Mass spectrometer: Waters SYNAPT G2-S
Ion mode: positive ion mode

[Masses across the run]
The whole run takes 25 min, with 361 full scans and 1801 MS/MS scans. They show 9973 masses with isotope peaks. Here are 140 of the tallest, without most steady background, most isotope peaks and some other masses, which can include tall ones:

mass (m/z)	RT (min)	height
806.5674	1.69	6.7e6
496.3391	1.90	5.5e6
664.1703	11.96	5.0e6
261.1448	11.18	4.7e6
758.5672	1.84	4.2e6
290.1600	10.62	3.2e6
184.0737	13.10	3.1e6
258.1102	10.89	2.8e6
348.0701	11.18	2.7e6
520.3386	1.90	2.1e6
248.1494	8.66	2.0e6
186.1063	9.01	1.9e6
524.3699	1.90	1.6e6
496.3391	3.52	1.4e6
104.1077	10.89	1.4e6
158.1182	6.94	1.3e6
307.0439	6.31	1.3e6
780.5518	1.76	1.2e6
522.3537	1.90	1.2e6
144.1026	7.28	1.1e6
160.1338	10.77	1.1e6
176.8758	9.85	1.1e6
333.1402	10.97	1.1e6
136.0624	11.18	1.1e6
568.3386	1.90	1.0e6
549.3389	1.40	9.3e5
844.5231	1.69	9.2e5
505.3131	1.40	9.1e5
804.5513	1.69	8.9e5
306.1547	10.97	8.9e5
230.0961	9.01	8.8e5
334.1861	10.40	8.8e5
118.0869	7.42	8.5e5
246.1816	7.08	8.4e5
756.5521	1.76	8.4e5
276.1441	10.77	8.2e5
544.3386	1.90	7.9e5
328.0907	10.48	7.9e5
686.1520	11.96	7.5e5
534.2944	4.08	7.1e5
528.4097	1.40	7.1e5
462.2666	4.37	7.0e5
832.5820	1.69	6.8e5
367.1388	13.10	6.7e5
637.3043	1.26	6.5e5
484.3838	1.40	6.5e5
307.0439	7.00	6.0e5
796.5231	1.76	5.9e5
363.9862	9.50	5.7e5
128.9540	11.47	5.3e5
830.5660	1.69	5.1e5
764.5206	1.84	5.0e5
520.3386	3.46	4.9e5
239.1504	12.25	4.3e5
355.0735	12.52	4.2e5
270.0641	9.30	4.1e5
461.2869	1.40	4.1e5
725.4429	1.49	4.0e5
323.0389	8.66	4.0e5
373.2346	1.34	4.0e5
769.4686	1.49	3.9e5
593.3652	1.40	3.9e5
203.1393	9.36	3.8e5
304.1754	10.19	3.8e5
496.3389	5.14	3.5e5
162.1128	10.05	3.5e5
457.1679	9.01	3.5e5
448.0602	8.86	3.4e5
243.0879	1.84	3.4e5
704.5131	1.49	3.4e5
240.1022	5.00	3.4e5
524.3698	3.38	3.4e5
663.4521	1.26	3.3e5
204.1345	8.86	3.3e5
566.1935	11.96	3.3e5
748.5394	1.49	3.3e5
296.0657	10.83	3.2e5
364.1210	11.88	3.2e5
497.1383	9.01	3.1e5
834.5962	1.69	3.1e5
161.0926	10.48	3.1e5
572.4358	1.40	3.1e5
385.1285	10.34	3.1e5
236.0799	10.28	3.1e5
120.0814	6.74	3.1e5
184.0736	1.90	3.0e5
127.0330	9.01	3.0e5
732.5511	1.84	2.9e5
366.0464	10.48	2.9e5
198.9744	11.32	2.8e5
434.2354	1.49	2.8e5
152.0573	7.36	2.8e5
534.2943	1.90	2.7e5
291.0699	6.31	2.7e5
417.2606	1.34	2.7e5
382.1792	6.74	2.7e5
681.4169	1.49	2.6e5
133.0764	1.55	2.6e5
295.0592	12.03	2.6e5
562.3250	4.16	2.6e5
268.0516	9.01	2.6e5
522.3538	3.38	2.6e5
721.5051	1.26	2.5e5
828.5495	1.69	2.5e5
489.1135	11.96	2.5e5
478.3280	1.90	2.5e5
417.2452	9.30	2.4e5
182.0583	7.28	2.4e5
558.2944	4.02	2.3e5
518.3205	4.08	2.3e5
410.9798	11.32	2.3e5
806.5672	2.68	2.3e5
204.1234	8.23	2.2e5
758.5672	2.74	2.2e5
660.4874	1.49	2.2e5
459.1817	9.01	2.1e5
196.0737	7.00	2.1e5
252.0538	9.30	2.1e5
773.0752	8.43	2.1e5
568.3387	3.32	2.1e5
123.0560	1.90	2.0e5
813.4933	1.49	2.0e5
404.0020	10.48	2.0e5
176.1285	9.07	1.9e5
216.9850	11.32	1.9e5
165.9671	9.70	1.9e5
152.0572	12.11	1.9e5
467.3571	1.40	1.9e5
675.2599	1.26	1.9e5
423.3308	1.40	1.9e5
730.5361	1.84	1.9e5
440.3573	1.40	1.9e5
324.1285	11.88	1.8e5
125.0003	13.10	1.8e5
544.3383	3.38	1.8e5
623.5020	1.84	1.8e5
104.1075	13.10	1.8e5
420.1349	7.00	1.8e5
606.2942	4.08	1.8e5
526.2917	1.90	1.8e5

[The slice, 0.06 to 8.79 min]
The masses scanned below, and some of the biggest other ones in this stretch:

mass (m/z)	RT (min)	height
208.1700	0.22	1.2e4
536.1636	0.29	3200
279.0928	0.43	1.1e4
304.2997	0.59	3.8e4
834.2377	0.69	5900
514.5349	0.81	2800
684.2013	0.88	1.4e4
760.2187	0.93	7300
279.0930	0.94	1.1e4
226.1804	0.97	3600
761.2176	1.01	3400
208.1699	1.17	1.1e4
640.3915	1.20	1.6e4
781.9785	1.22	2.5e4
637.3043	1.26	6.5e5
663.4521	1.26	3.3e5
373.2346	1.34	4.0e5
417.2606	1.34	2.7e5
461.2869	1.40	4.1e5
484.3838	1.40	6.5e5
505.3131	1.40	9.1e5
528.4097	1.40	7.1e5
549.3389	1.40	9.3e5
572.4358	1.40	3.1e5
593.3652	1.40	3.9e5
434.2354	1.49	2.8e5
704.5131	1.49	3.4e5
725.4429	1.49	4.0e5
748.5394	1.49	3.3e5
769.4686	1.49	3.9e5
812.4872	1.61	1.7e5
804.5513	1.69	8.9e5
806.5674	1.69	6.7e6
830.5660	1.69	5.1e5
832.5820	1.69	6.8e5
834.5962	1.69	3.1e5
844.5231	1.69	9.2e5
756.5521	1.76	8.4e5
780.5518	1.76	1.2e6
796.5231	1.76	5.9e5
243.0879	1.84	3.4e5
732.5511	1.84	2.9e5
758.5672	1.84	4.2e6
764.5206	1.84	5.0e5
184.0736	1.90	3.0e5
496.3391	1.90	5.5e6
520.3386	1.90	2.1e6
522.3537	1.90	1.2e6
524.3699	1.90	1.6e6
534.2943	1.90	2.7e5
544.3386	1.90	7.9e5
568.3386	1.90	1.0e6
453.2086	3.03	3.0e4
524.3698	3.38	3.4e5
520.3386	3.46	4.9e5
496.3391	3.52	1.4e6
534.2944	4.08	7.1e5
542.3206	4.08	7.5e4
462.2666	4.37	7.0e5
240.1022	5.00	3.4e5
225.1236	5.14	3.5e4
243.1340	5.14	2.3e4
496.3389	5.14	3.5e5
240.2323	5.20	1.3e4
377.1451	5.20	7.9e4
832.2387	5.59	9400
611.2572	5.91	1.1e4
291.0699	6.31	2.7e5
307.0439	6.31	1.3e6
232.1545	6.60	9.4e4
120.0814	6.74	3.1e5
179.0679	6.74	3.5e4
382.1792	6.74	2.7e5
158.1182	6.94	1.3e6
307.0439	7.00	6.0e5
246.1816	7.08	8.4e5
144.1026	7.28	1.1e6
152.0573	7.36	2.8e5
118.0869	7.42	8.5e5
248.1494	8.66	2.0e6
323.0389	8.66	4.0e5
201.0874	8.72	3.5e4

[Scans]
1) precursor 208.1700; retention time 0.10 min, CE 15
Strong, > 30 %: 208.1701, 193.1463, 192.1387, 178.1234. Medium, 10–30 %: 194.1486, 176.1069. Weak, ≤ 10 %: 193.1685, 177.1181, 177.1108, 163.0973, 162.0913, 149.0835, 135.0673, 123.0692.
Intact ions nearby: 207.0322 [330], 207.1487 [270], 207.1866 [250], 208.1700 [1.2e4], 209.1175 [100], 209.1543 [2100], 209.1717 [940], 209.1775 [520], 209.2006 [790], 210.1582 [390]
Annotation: Best ion formula, uncertain: C13H22NO+. Estimated probability 0.57.
Peak formulas, by exact mass: 178.1234 C11H16NO+ (loss of C2H6) | 192.1387 C12H18NO+ (loss of CH4) | 193.1463 C12H19NO+• | 208.1701 C13H22NO+ precursor
Possible structures for C13H21NO [M+H]+ (probability): CC(C)(C)c1ccc(O)c(C(C)(C)C)n1 (in silico) (0.13) | other (0.87)

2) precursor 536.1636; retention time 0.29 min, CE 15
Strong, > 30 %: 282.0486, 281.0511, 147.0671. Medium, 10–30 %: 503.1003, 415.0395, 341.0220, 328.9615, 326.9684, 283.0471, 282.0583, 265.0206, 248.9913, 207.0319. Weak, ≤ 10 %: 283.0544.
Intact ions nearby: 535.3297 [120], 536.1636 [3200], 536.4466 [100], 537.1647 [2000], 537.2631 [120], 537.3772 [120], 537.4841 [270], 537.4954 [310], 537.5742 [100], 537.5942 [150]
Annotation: Likely siloxane background ion. Estimated probability 0.95.

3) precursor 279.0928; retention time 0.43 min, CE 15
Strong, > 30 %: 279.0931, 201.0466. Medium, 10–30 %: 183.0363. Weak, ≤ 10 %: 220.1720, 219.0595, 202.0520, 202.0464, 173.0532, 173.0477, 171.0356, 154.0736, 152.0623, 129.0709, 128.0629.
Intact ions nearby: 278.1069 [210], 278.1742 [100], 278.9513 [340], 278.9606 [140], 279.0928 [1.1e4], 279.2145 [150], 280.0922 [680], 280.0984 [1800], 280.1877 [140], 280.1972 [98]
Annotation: Tentatively Triphenylphosphine oxide, O=P(c1ccccc1)(c1ccccc1)c1ccccc1 (C18H15OP, [M+H]+). Estimated probability 0.70. Class: Benzene and substituted derivatives. This scan alone may not settle the call.
Peak formulas, by exact mass: 201.0466 C12H10OP+ (loss of C6H6) | 279.0931 C18H16OP+ precursor
Possible structures for C18H15OP [M+H]+ (probability): Triphenylphosphine oxide, O=P(c1ccccc1)(c1ccccc1)c1ccccc1 (0.70) | other (0.30)

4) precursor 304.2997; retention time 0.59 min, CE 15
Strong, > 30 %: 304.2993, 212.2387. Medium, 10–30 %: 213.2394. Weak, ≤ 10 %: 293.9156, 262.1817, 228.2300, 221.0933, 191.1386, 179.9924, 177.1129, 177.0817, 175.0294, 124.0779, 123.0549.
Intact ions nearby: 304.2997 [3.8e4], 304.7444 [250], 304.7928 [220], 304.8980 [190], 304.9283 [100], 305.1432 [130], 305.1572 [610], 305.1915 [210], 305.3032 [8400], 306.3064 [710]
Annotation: Candidate ion formulas, none certain: C21H38N+, score 0.13. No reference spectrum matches.

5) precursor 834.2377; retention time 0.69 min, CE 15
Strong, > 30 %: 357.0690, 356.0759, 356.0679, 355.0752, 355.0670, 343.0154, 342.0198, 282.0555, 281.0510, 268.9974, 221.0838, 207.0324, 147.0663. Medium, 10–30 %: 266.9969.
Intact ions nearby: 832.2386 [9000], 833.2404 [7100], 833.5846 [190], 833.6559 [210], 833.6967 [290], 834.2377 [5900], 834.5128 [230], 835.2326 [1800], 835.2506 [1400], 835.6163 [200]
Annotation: Small ions: 147.0663 C6H11O4+. No formula scored well. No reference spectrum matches.

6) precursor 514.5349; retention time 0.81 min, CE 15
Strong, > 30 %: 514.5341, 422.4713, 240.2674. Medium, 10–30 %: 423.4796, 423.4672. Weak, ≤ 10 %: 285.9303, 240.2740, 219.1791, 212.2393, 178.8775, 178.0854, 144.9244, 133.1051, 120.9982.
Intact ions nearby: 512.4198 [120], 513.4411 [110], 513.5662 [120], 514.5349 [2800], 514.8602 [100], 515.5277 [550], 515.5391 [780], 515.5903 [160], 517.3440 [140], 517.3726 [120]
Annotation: Best ion formula, uncertain: C36H68N+. This scan alone may not settle the call.

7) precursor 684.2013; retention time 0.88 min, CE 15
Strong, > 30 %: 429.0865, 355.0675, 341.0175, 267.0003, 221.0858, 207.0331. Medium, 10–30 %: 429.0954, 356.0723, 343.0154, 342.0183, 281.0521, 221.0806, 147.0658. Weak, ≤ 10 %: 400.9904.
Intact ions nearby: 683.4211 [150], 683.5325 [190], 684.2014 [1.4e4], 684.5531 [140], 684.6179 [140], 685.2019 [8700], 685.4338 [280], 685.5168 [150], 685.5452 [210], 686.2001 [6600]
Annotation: Small ions: 147.0658 C6H11O4+. No formula scored well. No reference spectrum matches.

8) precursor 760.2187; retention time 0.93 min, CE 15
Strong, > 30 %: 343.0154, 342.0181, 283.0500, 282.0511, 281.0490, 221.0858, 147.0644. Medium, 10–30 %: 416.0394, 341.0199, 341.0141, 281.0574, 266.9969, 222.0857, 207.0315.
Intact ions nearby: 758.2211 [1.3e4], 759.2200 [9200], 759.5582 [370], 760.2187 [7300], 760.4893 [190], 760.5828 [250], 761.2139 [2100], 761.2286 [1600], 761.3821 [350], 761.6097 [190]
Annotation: Likely siloxane background ion. Estimated probability 0.95.

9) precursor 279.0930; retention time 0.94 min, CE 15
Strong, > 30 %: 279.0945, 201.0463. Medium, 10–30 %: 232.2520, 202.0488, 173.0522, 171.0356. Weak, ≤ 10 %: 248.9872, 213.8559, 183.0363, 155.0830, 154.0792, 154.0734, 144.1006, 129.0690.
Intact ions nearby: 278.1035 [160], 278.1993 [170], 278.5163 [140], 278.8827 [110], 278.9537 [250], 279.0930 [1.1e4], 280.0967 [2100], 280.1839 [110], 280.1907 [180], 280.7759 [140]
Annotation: Tentatively Triphenylphosphine oxide, O=P(c1ccccc1)(c1ccccc1)c1ccccc1 (C18H15OP, [M+H]+). Estimated probability 0.70. Class: Benzene and substituted derivatives. This scan alone may not settle the call.
Peak formulas, by exact mass: 201.0463 C12H10OP+ (loss of C6H6) | 279.0945 C18H16OP+ precursor
Possible structures for C18H15OP [M+H]+ (probability): Triphenylphosphine oxide, O=P(c1ccccc1)(c1ccccc1)c1ccccc1 (0.70) | other (0.30)

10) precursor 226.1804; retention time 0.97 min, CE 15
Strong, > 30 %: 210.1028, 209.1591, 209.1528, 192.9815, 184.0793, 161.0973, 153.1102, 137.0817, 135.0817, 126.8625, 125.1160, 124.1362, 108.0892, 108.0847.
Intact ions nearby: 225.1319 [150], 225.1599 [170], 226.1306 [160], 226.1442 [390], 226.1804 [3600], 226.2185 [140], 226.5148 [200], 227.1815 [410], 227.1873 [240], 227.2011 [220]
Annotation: Best ion formula, uncertain: C13H24NO2+. This scan alone may not settle the call. Much of the strong signal is not assigned to this ion.

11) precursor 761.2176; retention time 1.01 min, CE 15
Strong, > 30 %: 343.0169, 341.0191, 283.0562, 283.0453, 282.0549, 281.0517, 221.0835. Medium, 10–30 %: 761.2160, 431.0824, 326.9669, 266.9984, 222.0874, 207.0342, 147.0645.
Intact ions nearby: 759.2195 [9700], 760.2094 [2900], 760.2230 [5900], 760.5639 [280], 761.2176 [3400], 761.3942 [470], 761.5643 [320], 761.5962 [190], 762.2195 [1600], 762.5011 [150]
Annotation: Likely siloxane background ion. Estimated probability 0.95. The spectrum may be mixed.

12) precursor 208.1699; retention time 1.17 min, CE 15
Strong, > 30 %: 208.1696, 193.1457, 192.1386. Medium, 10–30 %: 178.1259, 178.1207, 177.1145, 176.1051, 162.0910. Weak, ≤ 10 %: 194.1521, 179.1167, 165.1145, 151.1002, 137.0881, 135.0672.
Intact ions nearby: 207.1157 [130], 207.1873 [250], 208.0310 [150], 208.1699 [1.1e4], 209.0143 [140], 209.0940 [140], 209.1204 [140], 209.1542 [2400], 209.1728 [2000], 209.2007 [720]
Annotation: Best ion formula, uncertain: C13H22NO+. This scan alone may not settle the call.

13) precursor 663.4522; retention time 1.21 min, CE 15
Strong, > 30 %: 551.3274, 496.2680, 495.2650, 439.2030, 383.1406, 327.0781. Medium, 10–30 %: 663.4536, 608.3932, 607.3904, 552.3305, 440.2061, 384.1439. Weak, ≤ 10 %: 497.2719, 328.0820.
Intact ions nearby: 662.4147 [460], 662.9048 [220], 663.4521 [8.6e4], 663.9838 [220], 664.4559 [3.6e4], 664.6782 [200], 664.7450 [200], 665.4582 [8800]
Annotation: Ion formula C42H64O4P+; adduct and structure open. This scan alone may not settle the call.

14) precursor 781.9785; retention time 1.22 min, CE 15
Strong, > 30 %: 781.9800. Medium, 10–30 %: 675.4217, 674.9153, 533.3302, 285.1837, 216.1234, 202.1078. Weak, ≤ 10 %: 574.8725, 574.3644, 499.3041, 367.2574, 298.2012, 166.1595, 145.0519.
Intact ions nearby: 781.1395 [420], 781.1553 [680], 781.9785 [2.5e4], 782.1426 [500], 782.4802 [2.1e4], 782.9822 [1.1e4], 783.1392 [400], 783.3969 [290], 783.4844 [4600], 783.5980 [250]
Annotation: Small ions: 166.1595 C11H20N+, 145.0519 C7H5N4+. No formula scored well. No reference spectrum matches. The spectrum may be mixed.

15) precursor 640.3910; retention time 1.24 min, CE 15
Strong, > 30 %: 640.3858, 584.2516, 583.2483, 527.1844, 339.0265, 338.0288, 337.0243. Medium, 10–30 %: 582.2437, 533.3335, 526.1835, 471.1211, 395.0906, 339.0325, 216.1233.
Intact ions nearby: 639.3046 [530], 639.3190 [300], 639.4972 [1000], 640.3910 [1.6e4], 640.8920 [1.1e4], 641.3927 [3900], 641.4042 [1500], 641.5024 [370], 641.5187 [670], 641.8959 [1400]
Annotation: No formula scored well. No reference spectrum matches.

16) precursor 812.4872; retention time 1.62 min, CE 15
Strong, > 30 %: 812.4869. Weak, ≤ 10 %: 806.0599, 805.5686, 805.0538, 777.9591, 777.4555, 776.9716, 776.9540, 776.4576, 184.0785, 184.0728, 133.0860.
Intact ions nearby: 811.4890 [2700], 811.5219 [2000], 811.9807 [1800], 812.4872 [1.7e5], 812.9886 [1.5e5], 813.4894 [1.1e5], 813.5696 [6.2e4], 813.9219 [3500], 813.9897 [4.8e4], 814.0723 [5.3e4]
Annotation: Neutral losses: H2O + NH3 to 777.4555. Small ions: 133.0860 C6H13O3+. No formula scored well. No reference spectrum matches.

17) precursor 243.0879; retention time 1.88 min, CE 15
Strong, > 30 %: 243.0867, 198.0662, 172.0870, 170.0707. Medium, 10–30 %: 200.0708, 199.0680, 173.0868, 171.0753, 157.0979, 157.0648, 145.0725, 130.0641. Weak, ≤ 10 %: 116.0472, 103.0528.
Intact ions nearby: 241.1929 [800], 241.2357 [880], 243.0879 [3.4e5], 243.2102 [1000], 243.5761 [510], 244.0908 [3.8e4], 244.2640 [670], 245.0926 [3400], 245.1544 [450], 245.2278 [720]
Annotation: Tentatively lumichrome, Cc1cc2nc3[nH]c(=O)[nH]c(=O)c3nc2cc1C (C12H10N4O2, [M+H]+). Estimated probability 0.56.
Peak formulas, by exact mass: 172.0870 C10H10N3+ (loss of C2HNO2) | 198.0662 C11H8N3O+ (loss of CH3NO) | 243.0867 C12H11N4O2+ precursor
Possible structures for C12H10N4O2 [M+H]+ (probability): lumichrome, Cc1cc2nc3[nH]c(=O)[nH]c(=O)c3nc2cc1C (0.56) | other (0.44)

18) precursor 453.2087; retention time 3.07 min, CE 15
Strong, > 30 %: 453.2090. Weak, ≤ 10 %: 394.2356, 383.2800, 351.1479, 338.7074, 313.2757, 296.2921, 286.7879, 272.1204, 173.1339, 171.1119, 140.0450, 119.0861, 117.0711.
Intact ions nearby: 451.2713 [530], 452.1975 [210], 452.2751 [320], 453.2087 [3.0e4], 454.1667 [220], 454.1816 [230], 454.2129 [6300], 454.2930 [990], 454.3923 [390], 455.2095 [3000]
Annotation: Small ions: 119.0861 C9H11+. No formula scored well. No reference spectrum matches.

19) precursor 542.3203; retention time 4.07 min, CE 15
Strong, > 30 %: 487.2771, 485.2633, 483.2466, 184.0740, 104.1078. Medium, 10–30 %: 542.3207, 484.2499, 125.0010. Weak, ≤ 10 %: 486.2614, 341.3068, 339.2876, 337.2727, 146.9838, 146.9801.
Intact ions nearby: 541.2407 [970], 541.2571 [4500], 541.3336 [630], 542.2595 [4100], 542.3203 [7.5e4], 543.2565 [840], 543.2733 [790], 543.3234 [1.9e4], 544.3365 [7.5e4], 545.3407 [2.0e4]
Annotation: Ion formula C26H50NNaO7P+; adduct and structure open.

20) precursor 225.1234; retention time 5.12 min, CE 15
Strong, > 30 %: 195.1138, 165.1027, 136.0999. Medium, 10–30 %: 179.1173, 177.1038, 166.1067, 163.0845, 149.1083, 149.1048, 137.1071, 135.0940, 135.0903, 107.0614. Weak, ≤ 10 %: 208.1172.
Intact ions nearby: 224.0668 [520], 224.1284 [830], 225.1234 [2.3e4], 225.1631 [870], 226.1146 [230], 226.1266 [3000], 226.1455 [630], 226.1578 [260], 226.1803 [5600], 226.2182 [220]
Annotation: Best ion formula, uncertain: C11H17N2O3+. Estimated probability 0.76.
Peak formulas, by exact mass: 107.0614 C6H7N2+ | 136.0999 C8H12N2+• | 137.1071 C8H13N2+ (loss of C3H4O3) | 149.1083 C9H13N2+ (loss of C2H4O3) | 165.1027 C9H13N2O+ (loss of C2H4O2) | 177.1038 C10H13N2O+ (loss of CH4O2) | 195.1138 C10H15N2O2+ (loss of CH2O)

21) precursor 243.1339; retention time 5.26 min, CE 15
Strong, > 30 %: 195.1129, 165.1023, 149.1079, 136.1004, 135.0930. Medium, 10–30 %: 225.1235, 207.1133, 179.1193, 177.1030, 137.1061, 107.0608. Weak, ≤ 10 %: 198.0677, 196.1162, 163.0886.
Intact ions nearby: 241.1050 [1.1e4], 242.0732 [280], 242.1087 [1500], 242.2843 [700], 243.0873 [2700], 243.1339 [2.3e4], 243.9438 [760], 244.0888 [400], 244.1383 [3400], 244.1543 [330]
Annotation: Best ion formula, uncertain: C11H19N2O4+. Another ion of the same compound would help confirm this. Estimated probability 0.69.
Peak formulas, by exact mass: 107.0608 C6H7N2+ | 135.0930 C8H11N2+ | 136.1004 C8H12N2+• | 149.1079 C9H13N2+ (loss of C2H6O4) | 165.1023 C9H13N2O+ (loss of C2H6O3) | 177.1030 C10H13N2O+ | 179.1193 C10H15N2O+ (loss of CH2O2 + H2O) | 195.1129 C10H15N2O2+ (loss of CH4O2) | 207.1133 C11H15N2O2+ (loss of 2 H2O) | 225.1235 C11H17N2O3+ (loss of H2O)

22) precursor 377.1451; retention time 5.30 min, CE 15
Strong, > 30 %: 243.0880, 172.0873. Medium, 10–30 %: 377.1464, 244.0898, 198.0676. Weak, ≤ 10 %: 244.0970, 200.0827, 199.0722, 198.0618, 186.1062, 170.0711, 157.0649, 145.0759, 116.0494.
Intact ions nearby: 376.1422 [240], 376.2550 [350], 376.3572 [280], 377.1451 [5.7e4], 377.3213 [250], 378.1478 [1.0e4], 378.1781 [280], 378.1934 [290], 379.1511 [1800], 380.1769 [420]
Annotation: Tentatively Riboflavin, Cc1cc2nc3c(=O)[nH]c(=O)nc-3n(CC(O)C(O)C(O)CO)c2cc1C (C17H20N4O6, [M+H]+). Estimated probability 0.60. Class: Pteridines and derivatives.
Peak formulas, by exact mass: 145.0759 C9H9N2+ | 170.0711 C10H8N3+ | 172.0873 C10H10N3+ | 198.0676 C11H8N3O+ | 200.0827 C11H10N3O+ | 377.1464 C17H21N4O6+ precursor
Possible structures for C17H20N4O6 [M+H]+ (probability): Riboflavin, Cc1cc2nc3c(=O)[nH]c(=O)nc-3n(CC(O)C(O)C(O)CO)c2cc1C (0.60) | other (0.40)

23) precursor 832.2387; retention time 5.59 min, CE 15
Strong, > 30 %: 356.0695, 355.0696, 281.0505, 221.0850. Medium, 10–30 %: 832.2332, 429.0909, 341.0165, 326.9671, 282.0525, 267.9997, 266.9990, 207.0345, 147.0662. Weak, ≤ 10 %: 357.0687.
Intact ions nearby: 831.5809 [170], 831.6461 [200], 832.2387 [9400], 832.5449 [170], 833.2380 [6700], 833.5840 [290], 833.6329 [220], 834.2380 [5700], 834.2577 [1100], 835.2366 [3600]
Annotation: Small ions: 147.0662 C6H11O4+. No formula scored well. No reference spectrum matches.

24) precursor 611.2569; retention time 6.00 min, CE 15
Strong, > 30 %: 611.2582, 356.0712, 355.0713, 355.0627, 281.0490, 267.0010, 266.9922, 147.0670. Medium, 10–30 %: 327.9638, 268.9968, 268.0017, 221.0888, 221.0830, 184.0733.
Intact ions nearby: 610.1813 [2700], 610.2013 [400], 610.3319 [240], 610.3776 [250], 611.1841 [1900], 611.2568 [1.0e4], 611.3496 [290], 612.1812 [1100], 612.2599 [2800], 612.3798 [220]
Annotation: Small ions: 147.0670 C7H7N4+. No formula scored well. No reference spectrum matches.

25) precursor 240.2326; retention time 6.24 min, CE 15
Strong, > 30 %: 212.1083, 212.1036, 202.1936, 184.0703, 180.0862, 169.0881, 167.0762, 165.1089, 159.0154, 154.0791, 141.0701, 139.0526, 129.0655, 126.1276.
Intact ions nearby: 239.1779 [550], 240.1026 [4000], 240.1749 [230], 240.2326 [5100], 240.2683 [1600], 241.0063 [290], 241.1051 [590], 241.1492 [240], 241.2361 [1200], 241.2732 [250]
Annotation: No formula scored well. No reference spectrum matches. The spectrum may be mixed.

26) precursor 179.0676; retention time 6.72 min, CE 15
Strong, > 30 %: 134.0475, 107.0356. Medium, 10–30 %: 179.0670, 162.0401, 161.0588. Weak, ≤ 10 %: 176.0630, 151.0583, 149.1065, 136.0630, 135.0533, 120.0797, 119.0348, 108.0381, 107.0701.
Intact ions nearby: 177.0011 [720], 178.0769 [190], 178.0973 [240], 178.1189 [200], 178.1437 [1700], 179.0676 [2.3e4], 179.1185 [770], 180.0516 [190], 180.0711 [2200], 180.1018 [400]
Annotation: Best ion formula, uncertain: C6H7N6O+. This scan alone may not settle the call. Estimated probability 0.75.
Peak formulas, by exact mass: 107.0356 C4H3N4+ (loss of C2H4N2O) | 134.0475 C5H4N5+ (loss of CH3NO) | 136.0630 C5H6N5+ (loss of HNCO) | 179.0670 C6H7N6O+ precursor
Possible structures for C6H6N6O [M+H]+ (probability): N-methyl-N-(7H-purin-6-yl)nitrous amide, CN(N=O)c1ncnc2nc[nH]c12 (0.10) | 6-amino-4H-purine-2-carboxamide, NC(=O)C1=NC2N=CN=C2C(N)=N1 (0.04) | 6-amino-7H-purine-8-carboxamide, NC(=O)c1nc2ncnc(N)c2[nH]1 (0.03) | other (0.83)

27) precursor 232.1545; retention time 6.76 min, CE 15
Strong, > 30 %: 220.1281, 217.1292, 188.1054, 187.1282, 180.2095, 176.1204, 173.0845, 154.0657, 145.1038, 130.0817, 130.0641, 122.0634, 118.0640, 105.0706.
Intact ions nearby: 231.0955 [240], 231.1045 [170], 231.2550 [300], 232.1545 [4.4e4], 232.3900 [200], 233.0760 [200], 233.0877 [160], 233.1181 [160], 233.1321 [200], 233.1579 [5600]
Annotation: Best ion formula, uncertain: C11H22NO4+. This scan alone may not settle the call. Much of the strong signal is not assigned to this ion.

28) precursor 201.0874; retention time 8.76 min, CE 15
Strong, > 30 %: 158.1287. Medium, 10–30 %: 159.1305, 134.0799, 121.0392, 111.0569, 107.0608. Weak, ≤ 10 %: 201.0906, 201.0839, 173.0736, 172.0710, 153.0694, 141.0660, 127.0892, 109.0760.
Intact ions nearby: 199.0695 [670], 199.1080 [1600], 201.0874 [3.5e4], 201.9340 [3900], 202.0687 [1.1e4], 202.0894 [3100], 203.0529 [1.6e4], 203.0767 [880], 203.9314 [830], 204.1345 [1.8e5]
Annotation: Ion formula C8H13N2O4+; adduct and structure open. This scan alone may not settle the call. Much of the strong signal is not assigned to this ion.

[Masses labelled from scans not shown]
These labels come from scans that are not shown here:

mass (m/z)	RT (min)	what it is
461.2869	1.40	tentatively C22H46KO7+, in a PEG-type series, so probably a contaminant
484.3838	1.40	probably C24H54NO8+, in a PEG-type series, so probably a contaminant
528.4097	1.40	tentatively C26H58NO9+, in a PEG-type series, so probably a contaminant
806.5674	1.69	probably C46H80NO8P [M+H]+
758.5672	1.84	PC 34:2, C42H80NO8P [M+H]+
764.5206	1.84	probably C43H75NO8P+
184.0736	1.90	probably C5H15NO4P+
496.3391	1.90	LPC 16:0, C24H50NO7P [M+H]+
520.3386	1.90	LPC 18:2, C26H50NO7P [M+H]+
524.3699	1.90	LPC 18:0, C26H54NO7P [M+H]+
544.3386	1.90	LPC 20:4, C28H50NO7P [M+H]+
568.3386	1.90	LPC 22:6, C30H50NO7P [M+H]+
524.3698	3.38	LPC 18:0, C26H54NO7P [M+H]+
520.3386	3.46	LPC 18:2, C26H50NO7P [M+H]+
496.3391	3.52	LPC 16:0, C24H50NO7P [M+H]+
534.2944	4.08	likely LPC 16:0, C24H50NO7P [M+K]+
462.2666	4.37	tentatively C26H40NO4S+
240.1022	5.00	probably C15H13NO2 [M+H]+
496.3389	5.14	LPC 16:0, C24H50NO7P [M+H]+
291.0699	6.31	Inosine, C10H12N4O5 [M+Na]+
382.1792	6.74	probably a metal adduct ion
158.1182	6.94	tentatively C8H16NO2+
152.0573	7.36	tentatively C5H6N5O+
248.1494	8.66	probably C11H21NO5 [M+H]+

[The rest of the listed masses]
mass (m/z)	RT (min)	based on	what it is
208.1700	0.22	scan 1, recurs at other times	tentatively C13H22NO+ (perhaps background, or a peak's tail)
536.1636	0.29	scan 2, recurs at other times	probably a siloxane background ion (perhaps background, or a peak's tail)
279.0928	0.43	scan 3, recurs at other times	tentatively Triphenylphosphine oxide, C18H15OP [M+H]+, usually a lab contaminant (perhaps background, or a peak's tail)
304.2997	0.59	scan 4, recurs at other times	unknown (perhaps background, or a peak's tail)
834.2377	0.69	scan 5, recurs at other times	unknown (perhaps background, or a peak's tail)
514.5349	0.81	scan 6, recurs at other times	tentatively C36H68N+ (perhaps background, or a peak's tail)
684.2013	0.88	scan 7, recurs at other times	unknown (perhaps background, or a peak's tail)
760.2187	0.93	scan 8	probably a siloxane background ion
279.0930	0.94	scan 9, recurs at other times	tentatively Triphenylphosphine oxide, C18H15OP [M+H]+, usually a lab contaminant (perhaps background, or a peak's tail)
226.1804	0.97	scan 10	tentatively C13H24NO2+ (the spectrum may be mixed)
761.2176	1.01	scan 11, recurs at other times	probably a siloxane background ion (perhaps background, or a peak's tail)
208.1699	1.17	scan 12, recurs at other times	tentatively C13H22NO+ (perhaps background, or a peak's tail)
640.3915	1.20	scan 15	unknown
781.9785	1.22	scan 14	unknown
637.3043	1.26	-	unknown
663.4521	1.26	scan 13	probably C42H64O4P+
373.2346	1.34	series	likely an ethoxylated polymer, one of a series with steps of C2H4O
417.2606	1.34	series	likely an ethoxylated polymer, one of a series with steps of C2H4O
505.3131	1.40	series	likely an ethoxylated polymer, one of a series with steps of C2H4O
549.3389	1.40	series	likely an ethoxylated polymer, one of a series with steps of C2H4O
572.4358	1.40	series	likely an ethoxylated polymer, one of a series with steps of C2H4O
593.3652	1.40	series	likely an ethoxylated polymer, one of a series with steps of C2H4O
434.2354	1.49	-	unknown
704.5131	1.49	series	likely an ethoxylated polymer, one of a series with steps of C2H4O
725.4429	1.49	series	likely an ethoxylated polymer, one of a series with steps of C2H4O
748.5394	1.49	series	likely an ethoxylated polymer, one of a series with steps of C2H4O
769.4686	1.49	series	likely an ethoxylated polymer, one of a series with steps of C2H4O
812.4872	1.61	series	likely an ethoxylated polymer, one of a series with steps of C2H4O
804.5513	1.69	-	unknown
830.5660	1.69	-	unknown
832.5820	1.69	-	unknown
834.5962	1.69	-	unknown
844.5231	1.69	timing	probably [M+K]+ of the molecule that gives 806.5674 (C46H80NO8P)
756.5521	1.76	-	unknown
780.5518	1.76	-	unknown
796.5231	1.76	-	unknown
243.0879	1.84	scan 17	tentatively lumichrome, C12H10N4O2 [M+H]+
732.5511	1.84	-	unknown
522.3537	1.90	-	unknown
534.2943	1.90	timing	probably [M+K]+ of the molecule that gives 496.3391 (LPC 16:0)
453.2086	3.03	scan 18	unknown
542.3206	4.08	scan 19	probably C26H50NNaO7P+
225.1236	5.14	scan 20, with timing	C11H17N2O3+, probably an in-source fragment of the molecule that gives 243.1340 (tentatively C11H19N2O4+)
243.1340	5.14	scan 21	tentatively C11H19N2O4+
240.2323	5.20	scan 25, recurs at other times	unknown (perhaps background, or a peak's tail)
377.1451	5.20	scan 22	tentatively Riboflavin, C17H20N4O6 [M+H]+
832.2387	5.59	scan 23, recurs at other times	unknown (perhaps background, or a peak's tail)
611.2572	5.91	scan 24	unknown
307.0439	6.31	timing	probably [M+K]+ of the molecule that gives 291.0699 (Inosine)
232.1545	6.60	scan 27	tentatively C11H22NO4+ (the spectrum may be mixed)
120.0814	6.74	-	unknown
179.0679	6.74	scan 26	tentatively C6H7N6O+
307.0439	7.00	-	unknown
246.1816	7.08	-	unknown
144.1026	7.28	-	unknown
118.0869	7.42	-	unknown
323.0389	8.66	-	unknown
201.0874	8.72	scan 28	probably C8H13N2O4+ (the spectrum may be mixed)

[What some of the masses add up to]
- At 1.69 min, 2 masses probably come from one molecule, C46H80NO8P: 806.5674 [M+H]+ and 844.5231 [M+K]+.
- At 1.90 min, 2 masses probably come from one molecule, LPC 16:0 (C24H50NO7P): 496.3391 [M+H]+ and 534.2943 [M+K]+.
- At 6.31 min, 2 masses probably come from one molecule, Inosine (C10H12N4O5): 291.0699 [M+Na]+ and 307.0439 [M+K]+.